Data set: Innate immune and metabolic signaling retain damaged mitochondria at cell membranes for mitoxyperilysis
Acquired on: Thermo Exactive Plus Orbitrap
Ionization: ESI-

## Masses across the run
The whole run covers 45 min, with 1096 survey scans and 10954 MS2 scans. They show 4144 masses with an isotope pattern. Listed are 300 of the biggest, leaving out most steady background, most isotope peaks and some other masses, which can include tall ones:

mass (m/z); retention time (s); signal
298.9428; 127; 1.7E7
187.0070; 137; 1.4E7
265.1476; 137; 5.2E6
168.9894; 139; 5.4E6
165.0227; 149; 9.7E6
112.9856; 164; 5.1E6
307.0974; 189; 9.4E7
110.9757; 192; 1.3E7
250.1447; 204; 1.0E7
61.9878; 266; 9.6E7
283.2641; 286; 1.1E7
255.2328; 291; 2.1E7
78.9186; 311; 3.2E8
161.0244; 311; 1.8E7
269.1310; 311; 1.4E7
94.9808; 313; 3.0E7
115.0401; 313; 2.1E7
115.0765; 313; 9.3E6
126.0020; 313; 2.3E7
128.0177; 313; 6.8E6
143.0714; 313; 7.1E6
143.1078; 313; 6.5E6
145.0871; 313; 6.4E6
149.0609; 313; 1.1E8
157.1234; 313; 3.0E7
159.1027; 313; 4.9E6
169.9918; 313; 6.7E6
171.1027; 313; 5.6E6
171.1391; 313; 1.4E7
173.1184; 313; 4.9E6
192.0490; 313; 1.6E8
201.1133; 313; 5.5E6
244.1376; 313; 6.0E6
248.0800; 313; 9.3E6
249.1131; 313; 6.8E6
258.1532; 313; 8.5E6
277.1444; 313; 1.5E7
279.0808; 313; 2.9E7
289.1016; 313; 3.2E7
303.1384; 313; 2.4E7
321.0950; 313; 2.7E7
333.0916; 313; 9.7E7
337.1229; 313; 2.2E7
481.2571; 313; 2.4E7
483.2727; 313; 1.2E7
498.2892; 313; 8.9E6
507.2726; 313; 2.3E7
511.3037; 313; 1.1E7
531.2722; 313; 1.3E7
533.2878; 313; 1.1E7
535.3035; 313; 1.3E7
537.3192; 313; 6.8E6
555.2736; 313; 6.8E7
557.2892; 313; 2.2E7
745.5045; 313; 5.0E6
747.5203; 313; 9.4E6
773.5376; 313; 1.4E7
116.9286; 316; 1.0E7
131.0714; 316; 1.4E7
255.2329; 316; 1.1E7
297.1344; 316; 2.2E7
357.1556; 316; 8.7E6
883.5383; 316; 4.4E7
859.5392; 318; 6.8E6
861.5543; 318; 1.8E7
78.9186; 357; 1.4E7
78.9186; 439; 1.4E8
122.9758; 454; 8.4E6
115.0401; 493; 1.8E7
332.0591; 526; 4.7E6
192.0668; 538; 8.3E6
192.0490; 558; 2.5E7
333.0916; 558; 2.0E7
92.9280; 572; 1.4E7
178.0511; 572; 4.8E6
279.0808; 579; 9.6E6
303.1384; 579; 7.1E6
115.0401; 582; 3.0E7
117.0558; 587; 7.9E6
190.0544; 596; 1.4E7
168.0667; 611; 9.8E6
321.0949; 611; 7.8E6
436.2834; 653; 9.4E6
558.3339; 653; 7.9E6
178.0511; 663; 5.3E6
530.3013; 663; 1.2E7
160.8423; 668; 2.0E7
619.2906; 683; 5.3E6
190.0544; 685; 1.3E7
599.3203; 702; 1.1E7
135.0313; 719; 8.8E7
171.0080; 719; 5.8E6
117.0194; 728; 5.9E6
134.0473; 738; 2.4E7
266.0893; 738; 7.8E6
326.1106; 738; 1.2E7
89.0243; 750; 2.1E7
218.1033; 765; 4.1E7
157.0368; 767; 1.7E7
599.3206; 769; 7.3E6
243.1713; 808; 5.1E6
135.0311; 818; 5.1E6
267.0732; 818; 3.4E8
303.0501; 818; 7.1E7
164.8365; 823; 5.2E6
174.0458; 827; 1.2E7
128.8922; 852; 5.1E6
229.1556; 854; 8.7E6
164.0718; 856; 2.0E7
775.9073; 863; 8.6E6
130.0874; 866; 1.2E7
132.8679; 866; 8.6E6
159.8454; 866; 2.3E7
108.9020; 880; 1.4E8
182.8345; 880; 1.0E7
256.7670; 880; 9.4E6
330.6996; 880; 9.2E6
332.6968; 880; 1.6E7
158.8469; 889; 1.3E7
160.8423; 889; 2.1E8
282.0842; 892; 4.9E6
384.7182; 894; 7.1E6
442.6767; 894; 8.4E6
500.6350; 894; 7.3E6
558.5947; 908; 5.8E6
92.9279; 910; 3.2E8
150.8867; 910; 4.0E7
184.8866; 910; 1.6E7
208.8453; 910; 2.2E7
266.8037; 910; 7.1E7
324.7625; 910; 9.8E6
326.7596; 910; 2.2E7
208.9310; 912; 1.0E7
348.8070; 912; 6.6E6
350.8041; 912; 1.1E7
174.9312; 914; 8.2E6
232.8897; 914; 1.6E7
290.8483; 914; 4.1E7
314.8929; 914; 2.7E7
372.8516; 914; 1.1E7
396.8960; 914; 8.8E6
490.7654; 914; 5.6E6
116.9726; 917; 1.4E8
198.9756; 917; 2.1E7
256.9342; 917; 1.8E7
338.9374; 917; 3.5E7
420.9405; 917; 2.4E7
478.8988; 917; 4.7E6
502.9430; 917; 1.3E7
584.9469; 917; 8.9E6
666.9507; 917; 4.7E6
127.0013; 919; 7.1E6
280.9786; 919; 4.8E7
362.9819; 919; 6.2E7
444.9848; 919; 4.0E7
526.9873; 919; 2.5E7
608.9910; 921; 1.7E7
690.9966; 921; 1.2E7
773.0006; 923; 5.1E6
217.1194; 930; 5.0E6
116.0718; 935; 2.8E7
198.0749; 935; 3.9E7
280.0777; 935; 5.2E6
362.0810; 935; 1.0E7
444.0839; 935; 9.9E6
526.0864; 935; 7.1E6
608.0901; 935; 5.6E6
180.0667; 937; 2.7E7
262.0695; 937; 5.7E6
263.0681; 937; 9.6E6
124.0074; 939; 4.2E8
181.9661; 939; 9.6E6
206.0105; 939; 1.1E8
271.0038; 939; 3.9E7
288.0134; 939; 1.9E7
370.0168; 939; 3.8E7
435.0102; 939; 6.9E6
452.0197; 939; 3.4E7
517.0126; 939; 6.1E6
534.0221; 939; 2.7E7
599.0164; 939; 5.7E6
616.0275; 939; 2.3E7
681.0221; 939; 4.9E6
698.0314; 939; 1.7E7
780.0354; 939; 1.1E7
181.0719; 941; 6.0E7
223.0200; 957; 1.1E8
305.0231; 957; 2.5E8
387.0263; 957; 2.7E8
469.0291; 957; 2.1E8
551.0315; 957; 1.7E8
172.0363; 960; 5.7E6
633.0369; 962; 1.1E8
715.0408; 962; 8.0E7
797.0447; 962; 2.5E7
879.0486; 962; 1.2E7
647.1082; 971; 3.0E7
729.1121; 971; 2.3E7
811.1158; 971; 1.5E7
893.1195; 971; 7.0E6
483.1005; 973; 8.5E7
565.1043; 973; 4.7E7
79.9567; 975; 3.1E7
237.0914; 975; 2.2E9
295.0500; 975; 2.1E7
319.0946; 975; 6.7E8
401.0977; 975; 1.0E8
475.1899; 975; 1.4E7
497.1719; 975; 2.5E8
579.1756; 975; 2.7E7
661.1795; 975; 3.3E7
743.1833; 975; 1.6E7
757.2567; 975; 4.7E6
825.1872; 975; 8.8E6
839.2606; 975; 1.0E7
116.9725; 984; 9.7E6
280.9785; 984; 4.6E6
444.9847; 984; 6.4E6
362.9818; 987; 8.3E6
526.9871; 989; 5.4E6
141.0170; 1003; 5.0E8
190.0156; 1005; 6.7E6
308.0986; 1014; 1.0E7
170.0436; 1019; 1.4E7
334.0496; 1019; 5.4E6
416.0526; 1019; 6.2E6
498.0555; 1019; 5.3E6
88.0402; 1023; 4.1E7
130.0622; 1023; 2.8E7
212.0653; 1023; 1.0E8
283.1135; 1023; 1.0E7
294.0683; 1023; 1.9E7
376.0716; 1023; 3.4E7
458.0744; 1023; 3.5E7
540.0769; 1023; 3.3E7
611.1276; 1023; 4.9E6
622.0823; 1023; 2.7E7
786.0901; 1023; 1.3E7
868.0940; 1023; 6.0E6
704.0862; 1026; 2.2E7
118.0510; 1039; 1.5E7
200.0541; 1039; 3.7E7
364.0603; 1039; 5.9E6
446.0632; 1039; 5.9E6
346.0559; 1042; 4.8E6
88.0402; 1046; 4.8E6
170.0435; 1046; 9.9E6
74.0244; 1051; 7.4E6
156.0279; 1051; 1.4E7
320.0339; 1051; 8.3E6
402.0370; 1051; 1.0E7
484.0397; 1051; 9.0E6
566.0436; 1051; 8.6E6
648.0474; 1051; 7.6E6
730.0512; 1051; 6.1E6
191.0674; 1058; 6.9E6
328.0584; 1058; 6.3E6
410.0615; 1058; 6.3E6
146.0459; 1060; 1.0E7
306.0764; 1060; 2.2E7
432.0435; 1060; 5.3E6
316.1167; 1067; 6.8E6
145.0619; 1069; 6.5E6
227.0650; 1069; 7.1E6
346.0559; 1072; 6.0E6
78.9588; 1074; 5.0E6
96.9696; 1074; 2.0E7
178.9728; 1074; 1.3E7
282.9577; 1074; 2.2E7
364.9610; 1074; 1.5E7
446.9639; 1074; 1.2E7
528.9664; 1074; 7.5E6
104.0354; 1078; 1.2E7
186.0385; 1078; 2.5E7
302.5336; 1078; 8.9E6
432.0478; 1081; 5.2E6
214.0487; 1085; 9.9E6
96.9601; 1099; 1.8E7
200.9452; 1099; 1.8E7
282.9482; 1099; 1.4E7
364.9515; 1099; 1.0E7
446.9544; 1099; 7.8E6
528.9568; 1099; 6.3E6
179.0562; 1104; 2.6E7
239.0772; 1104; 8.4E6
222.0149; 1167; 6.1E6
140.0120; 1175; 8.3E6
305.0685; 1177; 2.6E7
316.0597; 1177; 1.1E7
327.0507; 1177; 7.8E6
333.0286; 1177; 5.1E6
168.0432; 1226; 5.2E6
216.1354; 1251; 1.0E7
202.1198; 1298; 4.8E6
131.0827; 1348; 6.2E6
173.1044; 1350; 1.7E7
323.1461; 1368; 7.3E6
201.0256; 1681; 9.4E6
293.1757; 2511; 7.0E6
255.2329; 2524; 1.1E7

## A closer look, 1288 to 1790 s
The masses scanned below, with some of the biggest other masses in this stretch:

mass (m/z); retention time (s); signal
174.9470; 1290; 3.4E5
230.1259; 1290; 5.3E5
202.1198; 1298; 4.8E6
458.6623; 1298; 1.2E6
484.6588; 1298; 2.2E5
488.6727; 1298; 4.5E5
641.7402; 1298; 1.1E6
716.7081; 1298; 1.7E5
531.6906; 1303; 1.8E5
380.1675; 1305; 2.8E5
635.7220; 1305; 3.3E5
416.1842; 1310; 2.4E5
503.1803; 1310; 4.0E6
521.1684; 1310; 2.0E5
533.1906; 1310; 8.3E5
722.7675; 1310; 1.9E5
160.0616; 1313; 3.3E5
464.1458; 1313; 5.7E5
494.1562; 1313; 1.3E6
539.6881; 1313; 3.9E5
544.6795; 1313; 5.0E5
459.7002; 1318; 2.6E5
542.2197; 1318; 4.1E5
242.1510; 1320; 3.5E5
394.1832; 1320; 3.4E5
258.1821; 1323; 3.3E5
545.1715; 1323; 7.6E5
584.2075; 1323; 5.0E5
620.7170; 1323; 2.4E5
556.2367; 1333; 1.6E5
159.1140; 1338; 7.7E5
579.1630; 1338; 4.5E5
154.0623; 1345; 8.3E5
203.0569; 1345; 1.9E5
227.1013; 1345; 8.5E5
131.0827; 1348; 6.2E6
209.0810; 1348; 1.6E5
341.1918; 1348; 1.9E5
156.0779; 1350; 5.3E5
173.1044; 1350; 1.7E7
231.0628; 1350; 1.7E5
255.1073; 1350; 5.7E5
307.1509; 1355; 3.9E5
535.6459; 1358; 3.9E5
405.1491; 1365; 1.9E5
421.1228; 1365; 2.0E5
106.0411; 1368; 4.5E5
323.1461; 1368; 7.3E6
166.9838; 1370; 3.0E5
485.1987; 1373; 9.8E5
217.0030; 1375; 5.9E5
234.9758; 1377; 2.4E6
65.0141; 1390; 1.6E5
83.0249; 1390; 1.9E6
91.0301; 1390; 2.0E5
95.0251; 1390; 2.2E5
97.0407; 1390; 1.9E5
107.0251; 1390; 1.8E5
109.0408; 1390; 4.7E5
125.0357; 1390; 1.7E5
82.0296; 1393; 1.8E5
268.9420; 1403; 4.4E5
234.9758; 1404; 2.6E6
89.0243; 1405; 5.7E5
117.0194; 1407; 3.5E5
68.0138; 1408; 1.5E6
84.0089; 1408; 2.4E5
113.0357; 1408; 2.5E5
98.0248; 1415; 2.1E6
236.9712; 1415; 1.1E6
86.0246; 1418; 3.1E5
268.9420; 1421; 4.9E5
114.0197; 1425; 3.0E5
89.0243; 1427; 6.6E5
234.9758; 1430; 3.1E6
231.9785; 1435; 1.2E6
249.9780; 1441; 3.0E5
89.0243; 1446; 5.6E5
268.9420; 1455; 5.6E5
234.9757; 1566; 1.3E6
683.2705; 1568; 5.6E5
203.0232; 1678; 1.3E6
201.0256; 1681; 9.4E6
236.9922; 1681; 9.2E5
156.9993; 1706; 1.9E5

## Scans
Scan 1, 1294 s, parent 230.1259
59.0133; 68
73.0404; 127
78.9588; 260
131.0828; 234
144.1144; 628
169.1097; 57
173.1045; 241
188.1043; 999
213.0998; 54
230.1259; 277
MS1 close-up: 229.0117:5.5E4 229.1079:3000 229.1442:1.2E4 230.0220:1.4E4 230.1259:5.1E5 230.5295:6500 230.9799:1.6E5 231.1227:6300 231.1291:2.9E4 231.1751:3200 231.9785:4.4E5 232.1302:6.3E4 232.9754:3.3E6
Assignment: Ion C8H16N5O3-, likely [M-H]- of C8H17N5O3; structure open. Class: Carboxylic acids and derivatives.
Possible structures for C8H17N5O3 [M-H]- (probability):
  Gly-Arg, N=C(N)NCCCC(NC(=O)CN)C(=O)O (0.45)
  other (0.55)
Peak assignments:
  59.0133: C2H3O2- loss of C6H13N5O
  73.0404: C2H5N2O- loss of C6H11N3O2
  131.0828: C5H11N2O2- loss of C3H5N3O
  144.1144: C6H14N3O- loss of C2H2N2O2
  169.1097: C7H13N4O- loss of CH3NO2
  173.1045: C6H13N4O2- loss of C2H3NO
  188.1043: C7H14N3O3- loss of CH2N2
  213.0998: C8H13N4O3- loss of NH3
  230.1259: precursor

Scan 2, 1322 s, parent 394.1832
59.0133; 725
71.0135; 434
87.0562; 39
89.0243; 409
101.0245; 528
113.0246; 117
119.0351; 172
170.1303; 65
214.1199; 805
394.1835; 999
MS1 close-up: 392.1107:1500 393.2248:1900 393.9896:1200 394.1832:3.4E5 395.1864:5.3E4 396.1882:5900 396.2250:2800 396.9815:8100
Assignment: Ion C15H28N3O9-, likely [M-H]- of C15H29N3O9; structure open.
Peak assignments:
  59.0133: C2H3O2-
  71.0135: C3H3O2-
  87.0562: C3H7N2O-
  89.0243: C3H5O3-
  101.0245: C4H5O3-
  113.0246: C5H5O3-
  119.0351: C4H7O4-
  170.1303: C8H16N3O-
  214.1199: C9H16N3O3- loss of C6H12O6
  394.1835: precursor

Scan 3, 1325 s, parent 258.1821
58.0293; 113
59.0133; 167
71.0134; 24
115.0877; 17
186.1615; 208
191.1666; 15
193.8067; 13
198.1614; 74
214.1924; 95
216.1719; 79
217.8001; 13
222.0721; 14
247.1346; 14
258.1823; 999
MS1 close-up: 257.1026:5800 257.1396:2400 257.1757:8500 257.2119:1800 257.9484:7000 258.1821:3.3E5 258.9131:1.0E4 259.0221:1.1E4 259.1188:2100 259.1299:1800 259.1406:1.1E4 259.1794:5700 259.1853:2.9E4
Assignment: Ion formula C12H24N3O3-; adduct and structure open. Class: Carboxylic acids and derivatives.
Peak assignments:
  58.0293: C2H4NO-
  59.0133: C2H3O2- loss of C10H21N3O
  71.0134: C3H3O2- loss of C9H21N3O
  115.0877: C5H11N2O- loss of C7H13NO2
  186.1615: C9H20N3O- loss of C3H4O2
  198.1614: C10H20N3O- loss of C2H4O2
  214.1924: C11H24N3O- loss of CO2
  216.1719: C10H22N3O2- loss of C2H2O
  258.1823: precursor

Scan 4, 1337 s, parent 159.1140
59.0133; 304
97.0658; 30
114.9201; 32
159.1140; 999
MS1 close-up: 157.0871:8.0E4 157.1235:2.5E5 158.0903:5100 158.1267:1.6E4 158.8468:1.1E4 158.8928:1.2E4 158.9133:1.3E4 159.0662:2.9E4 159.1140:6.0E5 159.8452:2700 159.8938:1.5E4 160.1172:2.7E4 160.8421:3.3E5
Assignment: Ion C7H15N2O2-, likely [M-H]- of C7H16N2O2; structure open.
Peak assignments:
  59.0133: C2H3O2- loss of C5H12N2
  97.0658: C6H9O- loss of CH6N2O
  159.1140: precursor

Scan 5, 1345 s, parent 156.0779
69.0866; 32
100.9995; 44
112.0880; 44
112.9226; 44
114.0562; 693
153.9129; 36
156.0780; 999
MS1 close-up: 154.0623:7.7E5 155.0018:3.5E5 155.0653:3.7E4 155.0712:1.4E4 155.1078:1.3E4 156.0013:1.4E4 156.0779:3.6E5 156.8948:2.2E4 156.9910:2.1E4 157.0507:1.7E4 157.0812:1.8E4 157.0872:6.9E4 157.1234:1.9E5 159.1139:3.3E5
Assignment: Ion C6H10N3O2-, likely [M-H]- of C6H11N3O2; structure open.
Peak assignments:
  112.0880: C5H10N3- loss of CO2
  114.0562: C5H8NO2- loss of CH2N2
  156.0780: precursor

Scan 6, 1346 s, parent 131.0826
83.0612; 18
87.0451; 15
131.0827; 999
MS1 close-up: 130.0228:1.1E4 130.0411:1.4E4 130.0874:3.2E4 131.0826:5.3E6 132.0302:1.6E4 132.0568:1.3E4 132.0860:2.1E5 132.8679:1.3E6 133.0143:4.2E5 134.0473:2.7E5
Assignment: Ion formula C5H11N2O2-; adduct and structure open.
Peak assignments:
  83.0612: C4H7N2- loss of CH4O2
  87.0451: C4H7O2- loss of CH4N2
  131.0827: precursor

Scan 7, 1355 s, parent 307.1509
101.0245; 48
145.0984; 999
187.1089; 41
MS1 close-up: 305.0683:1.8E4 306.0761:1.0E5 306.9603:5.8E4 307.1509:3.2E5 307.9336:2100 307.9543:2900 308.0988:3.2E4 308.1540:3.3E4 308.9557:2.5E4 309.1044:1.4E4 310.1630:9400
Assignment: Likely fructosyl-lysine, NC(CCCCNCC(=O)C(O)C(O)C(O)CO)C(=O)O (C12H24N2O7, [M-H]-). Class: Carboxylic acids and derivatives.
Possible structures for C12H24N2O7 [M-H]- (probability):
  fructosyl-lysine, NC(CCCCNCC(=O)C(O)C(O)C(O)CO)C(=O)O (0.85)
  other (0.15)
Peak assignments:
  101.0245: C4H5O3-
  145.0984: C6H13N2O2- loss of C6H10O5
  187.1089: C8H15N2O3- loss of C4H8O4

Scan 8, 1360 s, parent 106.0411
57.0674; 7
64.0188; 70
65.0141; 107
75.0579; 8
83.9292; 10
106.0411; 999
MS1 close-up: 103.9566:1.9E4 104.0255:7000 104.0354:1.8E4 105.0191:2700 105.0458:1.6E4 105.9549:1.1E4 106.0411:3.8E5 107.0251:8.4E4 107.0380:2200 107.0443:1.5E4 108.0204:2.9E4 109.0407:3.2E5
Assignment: Ion C5H4N3-, likely [M-H]- of C5H5N3; structure open.
Possible structures for C5H5N3 [M-H]- (probability):
  5H-imidazo[1,2-b]pyrazole, c1cn2[nH]ccc2n1 (0.12)
  other (0.88)
Peak assignments:
  64.0188: C4H2N- loss of CH2N2
  65.0141: C3HN2- loss of C2H3N
  106.0411: precursor

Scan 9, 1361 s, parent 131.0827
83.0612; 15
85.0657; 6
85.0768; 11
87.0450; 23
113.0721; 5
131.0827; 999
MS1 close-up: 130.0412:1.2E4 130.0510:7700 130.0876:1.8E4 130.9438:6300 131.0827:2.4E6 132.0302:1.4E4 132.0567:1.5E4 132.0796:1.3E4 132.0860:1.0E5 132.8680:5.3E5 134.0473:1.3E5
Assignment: Ion formula C5H11N2O2-; adduct and structure open. Class: Carboxylic acids and derivatives.
Peak assignments:
  83.0612: C4H7N2- loss of CH4O2
  85.0768: C4H9N2- loss of CH2O2
  87.0450: C4H7O2- loss of CH4N2
  113.0721: C5H9N2O- loss of H2O
  131.0827: precursor

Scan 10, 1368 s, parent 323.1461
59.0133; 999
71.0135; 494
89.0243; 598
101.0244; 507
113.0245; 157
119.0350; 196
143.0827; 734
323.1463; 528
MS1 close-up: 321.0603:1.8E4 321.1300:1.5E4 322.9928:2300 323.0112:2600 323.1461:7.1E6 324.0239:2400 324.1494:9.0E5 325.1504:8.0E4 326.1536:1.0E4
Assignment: Ion formula C12H23N2O8-; adduct and structure open.
Peak assignments:
  59.0133: C2H3O2-
  71.0135: C3H3O2-
  89.0243: C3H5O3-
  101.0244: C4H5O3-
  113.0245: C5H5O3-
  119.0350: C4H7O4-
  143.0827: C6H11N2O2- loss of C6H12O6
  323.1463: precursor

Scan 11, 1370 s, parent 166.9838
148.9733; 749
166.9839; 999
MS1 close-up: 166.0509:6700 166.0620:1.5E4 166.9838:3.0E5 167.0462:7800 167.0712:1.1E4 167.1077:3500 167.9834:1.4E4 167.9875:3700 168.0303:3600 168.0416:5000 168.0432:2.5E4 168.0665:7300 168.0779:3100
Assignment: Probably not a sample metabolite as such: iron adduct ion, FeC3H11O2S-. This scan alone may not settle the call.

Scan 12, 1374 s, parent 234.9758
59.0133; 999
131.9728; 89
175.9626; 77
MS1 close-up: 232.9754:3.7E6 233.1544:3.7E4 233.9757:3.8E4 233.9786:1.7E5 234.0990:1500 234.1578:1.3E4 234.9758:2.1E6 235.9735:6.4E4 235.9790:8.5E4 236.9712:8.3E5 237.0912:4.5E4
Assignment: By mass alone: 59.0133 C2H3O2-. Candidate ion formulas, none certain: C6H4ClN2O6- 0.20. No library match.

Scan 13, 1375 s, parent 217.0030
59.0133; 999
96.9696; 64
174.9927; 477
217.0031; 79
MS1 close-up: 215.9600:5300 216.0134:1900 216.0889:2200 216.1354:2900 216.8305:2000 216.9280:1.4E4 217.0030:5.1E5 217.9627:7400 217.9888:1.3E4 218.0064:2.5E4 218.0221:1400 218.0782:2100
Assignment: Mass differences fit C2H2O to 174.9927. By mass alone: 59.0133 C2H3O2-. Candidate ion formulas, none certain: C4H11O6P2- 0.29. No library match.

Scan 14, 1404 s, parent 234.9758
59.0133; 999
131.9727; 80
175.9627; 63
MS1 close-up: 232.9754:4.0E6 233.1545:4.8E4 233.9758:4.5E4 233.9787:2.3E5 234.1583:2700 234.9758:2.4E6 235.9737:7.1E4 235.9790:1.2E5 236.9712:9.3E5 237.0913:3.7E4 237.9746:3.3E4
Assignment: By mass alone: 59.0133 C2H3O2-. Candidate ion formulas, none certain: C6H4ClN2O6- 0.19. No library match.

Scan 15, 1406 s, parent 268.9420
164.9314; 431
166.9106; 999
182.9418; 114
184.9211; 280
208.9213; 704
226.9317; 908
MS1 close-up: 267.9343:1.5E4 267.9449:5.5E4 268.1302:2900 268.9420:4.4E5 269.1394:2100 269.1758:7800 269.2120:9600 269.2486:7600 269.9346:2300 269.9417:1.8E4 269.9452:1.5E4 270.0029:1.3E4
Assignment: Likely inorganic or metal-containing ion.

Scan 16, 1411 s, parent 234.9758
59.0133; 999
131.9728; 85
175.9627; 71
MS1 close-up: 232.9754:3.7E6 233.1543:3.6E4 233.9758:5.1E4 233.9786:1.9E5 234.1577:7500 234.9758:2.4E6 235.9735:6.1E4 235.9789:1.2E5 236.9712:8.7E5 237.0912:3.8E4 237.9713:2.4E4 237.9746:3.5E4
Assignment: By mass alone: 59.0133 C2H3O2-. Candidate ion formulas, none certain: C6H4ClN2O6- 0.21. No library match.

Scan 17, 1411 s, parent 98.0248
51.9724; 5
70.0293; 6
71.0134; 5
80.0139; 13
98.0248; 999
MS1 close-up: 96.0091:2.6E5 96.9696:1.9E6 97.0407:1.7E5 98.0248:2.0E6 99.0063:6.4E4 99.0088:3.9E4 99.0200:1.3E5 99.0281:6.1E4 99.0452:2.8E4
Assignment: Ion formula C4H4NO2-; adduct and structure open.
Peak assignments:
  70.0293: C3H4NO- loss of CO
  71.0134: C3H3O2- loss of HCN
  80.0139: C4H2NO- loss of H2O
  98.0248: precursor

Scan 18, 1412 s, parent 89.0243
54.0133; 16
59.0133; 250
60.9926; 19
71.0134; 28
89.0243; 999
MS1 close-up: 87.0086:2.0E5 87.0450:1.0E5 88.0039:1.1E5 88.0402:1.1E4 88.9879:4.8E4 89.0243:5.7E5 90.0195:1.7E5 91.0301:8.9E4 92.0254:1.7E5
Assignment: Ion C3H5O3-, likely [M-H]- of C3H6O3; structure open.
Possible structures for C3H6O3 [M-H]- (probability):
  3-hydroxypropionic acid, O=C(O)CCO (0.49)
  Dihydroxyacetone, O=C(CO)CO (0.14)
  oxetane-2,2-diol, OC1(O)CCO1 (0.03)
  other (0.34)
Peak assignments:
  59.0133: C2H3O2- loss of CH2O
  60.9926: CHO3- loss of C2H4
  71.0134: C3H3O2- loss of H2O
  89.0243: precursor

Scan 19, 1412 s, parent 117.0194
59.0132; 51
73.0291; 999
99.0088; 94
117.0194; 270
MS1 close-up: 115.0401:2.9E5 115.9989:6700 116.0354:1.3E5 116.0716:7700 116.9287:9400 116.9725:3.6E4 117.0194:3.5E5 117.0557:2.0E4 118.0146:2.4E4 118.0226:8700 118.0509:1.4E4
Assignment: Likely Succinic acid, O=C(O)CCC(=O)O (C4H6O4, [M-H]-).
Possible structures for C4H6O4 [M-H]- (probability):
  Succinic acid, O=C(O)CCC(=O)O (0.72)
  other (0.28)
Peak assignments:
  59.0132: C2H3O2- acetate or sugar cross-ring ion
  73.0291: C3H5O2- loss of CO2
  99.0088: C4H3O3- loss of H2O
  117.0194: precursor

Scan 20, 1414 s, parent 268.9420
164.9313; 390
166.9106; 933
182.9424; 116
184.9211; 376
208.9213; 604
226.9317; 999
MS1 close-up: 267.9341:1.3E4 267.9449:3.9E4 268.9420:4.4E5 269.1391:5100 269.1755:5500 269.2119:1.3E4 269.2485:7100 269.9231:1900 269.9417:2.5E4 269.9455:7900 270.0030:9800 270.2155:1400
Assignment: Likely inorganic or metal-containing ion.

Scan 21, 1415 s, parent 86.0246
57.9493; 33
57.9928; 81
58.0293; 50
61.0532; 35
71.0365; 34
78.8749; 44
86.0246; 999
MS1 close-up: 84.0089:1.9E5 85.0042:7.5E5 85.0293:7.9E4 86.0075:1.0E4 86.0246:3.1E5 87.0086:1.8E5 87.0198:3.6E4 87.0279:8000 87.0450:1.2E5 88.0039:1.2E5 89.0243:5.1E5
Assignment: Ion C3H4NO2-, likely [M-H]- of C3H5NO2; structure open.

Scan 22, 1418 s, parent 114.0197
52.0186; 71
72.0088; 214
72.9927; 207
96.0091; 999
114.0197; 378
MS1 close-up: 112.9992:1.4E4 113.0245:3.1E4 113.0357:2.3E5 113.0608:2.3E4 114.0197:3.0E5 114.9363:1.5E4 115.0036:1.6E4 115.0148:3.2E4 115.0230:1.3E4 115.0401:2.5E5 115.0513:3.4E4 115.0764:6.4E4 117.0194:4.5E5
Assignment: Ion formula C4H4NO3-; adduct and structure open.
Peak assignments:
  52.0186: C3H2N- loss of CH2O3
  72.0088: C2H2NO2- loss of C2H2O
  72.9927: C2HO3- loss of C2H3N
  96.0091: C4H2NO2- loss of H2O
  114.0197: precursor

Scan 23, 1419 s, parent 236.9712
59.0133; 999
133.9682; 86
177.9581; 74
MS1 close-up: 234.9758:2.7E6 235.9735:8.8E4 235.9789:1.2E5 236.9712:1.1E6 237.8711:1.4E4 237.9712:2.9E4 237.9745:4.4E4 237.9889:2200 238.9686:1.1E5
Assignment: By mass alone: 59.0133 C2H3O2-. Candidate ion formulas, none certain: C6H5O8S- 0.76. Top candidate: [M-H]- of C6H6O8S. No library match.

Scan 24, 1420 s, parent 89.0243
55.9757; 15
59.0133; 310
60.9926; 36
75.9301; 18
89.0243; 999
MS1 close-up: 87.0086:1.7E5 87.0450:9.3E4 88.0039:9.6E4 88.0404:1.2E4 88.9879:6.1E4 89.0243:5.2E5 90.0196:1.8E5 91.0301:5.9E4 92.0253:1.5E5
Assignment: Best ion formula, uncertain: C3H5O3-.
Possible structures for C3H6O3 [M-H]- (probability):
  3-hydroxypropionic acid, O=C(O)CCO (0.07)
  oxetane-2,2-diol, OC1(O)CCO1 (0.04)
  other (0.89)
Peak assignments:
  59.0133: C2H3O2- loss of CH2O
  60.9926: CHO3- loss of C2H4
  89.0243: precursor

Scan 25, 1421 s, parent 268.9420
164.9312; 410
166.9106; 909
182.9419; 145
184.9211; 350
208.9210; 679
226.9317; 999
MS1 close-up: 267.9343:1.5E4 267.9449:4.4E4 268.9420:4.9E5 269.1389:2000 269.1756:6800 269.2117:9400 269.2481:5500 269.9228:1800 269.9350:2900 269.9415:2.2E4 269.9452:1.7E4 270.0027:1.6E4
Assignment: Likely inorganic or metal-containing ion.

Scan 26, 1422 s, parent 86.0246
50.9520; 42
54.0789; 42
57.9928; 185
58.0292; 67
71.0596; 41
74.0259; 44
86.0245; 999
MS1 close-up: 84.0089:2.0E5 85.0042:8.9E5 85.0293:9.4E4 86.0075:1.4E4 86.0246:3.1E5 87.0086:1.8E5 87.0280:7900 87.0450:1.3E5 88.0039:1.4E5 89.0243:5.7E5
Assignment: Ion C3H4NO2-, likely [M-H]- of C3H5NO2; structure open.
Possible structures for C3H5NO2 [M-H]- (probability):
  4,5-dihydro-1,2-oxazol-3-ol, OC1=NOCC1 (0.08)
  Dehydroalanine, C=C(N)C(=O)O (0.04)
  N-hydroxyprop-2-enamide, C=CC(=O)NO (0.04)
  other (0.84)
Peak assignments:
  57.9928: CNO2- loss of C2H4
  58.0292: C2H4NO- loss of CO
  86.0245: precursor

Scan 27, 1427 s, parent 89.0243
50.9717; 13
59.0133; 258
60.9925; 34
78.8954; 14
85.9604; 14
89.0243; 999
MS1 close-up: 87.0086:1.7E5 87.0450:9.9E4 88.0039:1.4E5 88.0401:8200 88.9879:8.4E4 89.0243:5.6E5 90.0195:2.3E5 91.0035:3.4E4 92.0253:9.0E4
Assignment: Ion C3H5O3-, likely [M-H]- of C3H6O3; structure open.
Possible structures for C3H6O3 [M-H]- (probability):
  3-hydroxypropionic acid, O=C(O)CCO (0.34)
  Methoxyacetic acid, COCC(=O)O (0.10)
  oxetane-2,2-diol, OC1(O)CCO1 (0.10)
  other (0.46)
Peak assignments:
  59.0133: C2H3O2- loss of CH2O
  60.9925: CHO3- loss of C2H4
  89.0243: precursor

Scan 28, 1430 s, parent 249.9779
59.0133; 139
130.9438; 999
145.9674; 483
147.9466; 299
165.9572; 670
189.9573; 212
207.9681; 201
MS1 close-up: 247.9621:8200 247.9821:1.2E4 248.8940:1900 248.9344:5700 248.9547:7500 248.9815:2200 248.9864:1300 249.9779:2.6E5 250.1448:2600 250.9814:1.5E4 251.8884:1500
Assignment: Likely inorganic or metal-containing ion.

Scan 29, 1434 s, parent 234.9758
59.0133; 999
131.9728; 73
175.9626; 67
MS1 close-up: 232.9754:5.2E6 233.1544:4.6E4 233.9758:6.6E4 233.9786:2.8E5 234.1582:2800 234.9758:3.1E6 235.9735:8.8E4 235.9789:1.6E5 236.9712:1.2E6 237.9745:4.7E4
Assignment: By mass alone: 59.0133 C2H3O2-. Candidate ion formulas, none certain: C6H4ClN2O6- 0.21. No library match.

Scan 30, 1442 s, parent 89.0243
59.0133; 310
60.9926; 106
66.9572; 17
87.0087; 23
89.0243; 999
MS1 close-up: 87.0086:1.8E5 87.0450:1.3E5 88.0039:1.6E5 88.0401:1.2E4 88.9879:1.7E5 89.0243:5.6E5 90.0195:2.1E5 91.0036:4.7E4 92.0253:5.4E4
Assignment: Ion C3H5O3-, likely [M-H]- of C3H6O3; structure open.
Possible structures for C3H6O3 [M-H]- (probability):
  3-hydroxypropionic acid, O=C(O)CCO (0.49)
  Dihydroxyacetone, O=C(CO)CO (0.14)
  oxetane-2,2-diol, OC1(O)CCO1 (0.03)
  other (0.34)
Peak assignments:
  59.0133: C2H3O2- loss of CH2O
  60.9926: CHO3- loss of C2H4
  89.0243: precursor

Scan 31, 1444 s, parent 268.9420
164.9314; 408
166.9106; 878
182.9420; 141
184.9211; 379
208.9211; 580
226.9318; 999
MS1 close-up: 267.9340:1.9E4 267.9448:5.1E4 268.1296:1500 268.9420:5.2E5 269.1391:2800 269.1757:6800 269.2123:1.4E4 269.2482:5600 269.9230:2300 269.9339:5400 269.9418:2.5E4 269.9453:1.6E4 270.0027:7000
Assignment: Likely inorganic or metal-containing ion.

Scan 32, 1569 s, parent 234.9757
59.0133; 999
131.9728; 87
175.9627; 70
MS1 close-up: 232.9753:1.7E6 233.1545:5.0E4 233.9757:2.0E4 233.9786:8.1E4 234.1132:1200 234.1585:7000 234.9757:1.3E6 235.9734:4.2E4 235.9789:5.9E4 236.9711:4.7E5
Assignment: By mass alone: 59.0133 C2H3O2-. Candidate ion formulas, none certain: C6H4ClN2O6- 0.20. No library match.

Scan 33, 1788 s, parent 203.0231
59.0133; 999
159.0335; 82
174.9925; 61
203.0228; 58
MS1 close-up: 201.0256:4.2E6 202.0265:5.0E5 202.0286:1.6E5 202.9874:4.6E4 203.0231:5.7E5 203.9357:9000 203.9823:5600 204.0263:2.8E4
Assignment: By mass alone: 59.0133 C2H3O2-. Candidate ion formulas, none certain: C6H8N2O4P- 0.41; C4H11O7S- 0.40. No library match.

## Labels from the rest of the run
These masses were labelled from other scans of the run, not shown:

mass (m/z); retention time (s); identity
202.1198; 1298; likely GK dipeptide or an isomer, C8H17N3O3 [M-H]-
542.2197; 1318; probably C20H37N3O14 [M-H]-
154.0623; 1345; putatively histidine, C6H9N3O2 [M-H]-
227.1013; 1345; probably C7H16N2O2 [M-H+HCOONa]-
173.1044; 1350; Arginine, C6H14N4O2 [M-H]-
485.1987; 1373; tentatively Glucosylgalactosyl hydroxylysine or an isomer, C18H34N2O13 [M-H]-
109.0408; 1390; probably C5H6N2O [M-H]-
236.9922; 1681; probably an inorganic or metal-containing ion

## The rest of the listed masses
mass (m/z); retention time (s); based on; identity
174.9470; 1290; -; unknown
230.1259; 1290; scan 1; probably C8H17N5O3 [M-H]-
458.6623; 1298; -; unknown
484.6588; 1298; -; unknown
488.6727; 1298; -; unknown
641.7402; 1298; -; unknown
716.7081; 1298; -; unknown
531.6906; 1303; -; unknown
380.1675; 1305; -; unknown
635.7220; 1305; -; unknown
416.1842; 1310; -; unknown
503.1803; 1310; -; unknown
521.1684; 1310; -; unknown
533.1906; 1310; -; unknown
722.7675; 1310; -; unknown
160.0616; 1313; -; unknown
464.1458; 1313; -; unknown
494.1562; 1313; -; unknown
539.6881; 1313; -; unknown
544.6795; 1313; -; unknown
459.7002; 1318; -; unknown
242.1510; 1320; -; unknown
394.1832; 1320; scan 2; probably C15H29N3O9 [M-H]-
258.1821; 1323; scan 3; C12H24N3O3-
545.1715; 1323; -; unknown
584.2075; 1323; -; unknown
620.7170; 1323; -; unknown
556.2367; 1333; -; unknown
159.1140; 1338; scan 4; probably C7H16N2O2 [M-H]-
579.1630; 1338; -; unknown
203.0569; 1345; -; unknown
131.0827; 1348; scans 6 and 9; C5H11N2O2-
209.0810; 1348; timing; probably [M+Cl]- of the molecule that gives 173.1044 (Arginine)
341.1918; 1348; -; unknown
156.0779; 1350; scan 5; probably C6H11N3O2 [M-H]-
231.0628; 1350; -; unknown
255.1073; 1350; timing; probably [M-H+CH3COONa]- of the molecule that gives 173.1044 (Arginine)
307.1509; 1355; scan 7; likely fructosyl-lysine, C12H24N2O7 [M-H]-
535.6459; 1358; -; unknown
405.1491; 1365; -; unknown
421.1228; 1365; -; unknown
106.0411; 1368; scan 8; probably C5H5N3 [M-H]-
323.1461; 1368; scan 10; C12H23N2O8-
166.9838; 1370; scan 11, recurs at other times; probably an iron adduct ion (perhaps background, or a peak's tail)
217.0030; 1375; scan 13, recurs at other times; unknown (perhaps background, or a peak's tail)
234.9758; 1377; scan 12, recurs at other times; unknown (perhaps background, or a peak's tail)
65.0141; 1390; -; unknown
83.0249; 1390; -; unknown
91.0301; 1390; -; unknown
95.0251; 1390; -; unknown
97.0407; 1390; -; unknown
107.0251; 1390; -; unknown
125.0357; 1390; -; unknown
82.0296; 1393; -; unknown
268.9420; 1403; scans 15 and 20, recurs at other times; probably an inorganic or metal-containing ion (perhaps background, or a peak's tail)
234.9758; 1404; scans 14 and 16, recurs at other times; unknown (perhaps background, or a peak's tail)
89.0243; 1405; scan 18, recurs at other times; probably C3H6O3 [M-H]- (perhaps background, or a peak's tail)
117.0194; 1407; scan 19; likely Succinic acid, C4H6O4 [M-H]-
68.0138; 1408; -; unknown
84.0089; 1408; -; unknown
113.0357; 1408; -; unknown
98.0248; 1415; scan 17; C4H4NO2-
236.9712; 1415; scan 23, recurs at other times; unknown (perhaps background, or a peak's tail)
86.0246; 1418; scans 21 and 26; probably C3H5NO2 [M-H]-
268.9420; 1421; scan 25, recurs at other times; probably an inorganic or metal-containing ion (perhaps background, or a peak's tail)
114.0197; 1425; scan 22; C4H4NO3-
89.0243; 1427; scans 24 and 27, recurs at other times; probably C3H6O3 [M-H]- (perhaps background, or a peak's tail)
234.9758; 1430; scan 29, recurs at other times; unknown (perhaps background, or a peak's tail)
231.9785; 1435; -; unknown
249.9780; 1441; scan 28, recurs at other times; probably an inorganic or metal-containing ion (perhaps background, or a peak's tail)
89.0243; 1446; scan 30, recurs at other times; probably C3H6O3 [M-H]- (perhaps background, or a peak's tail)
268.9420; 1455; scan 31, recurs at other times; probably an inorganic or metal-containing ion (perhaps background, or a peak's tail)
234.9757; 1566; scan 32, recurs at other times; unknown (perhaps background, or a peak's tail)
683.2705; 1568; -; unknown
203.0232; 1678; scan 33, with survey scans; probably an isotope peak of 201.0256
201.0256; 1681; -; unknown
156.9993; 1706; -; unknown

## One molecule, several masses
- At 1350 s, 3 masses probably come from one molecule, Arginine (C6H14N4O2): 173.1044 [M-H]-, 209.0810 [M+Cl]- and 255.1073 [M-H+CH3COONa]-.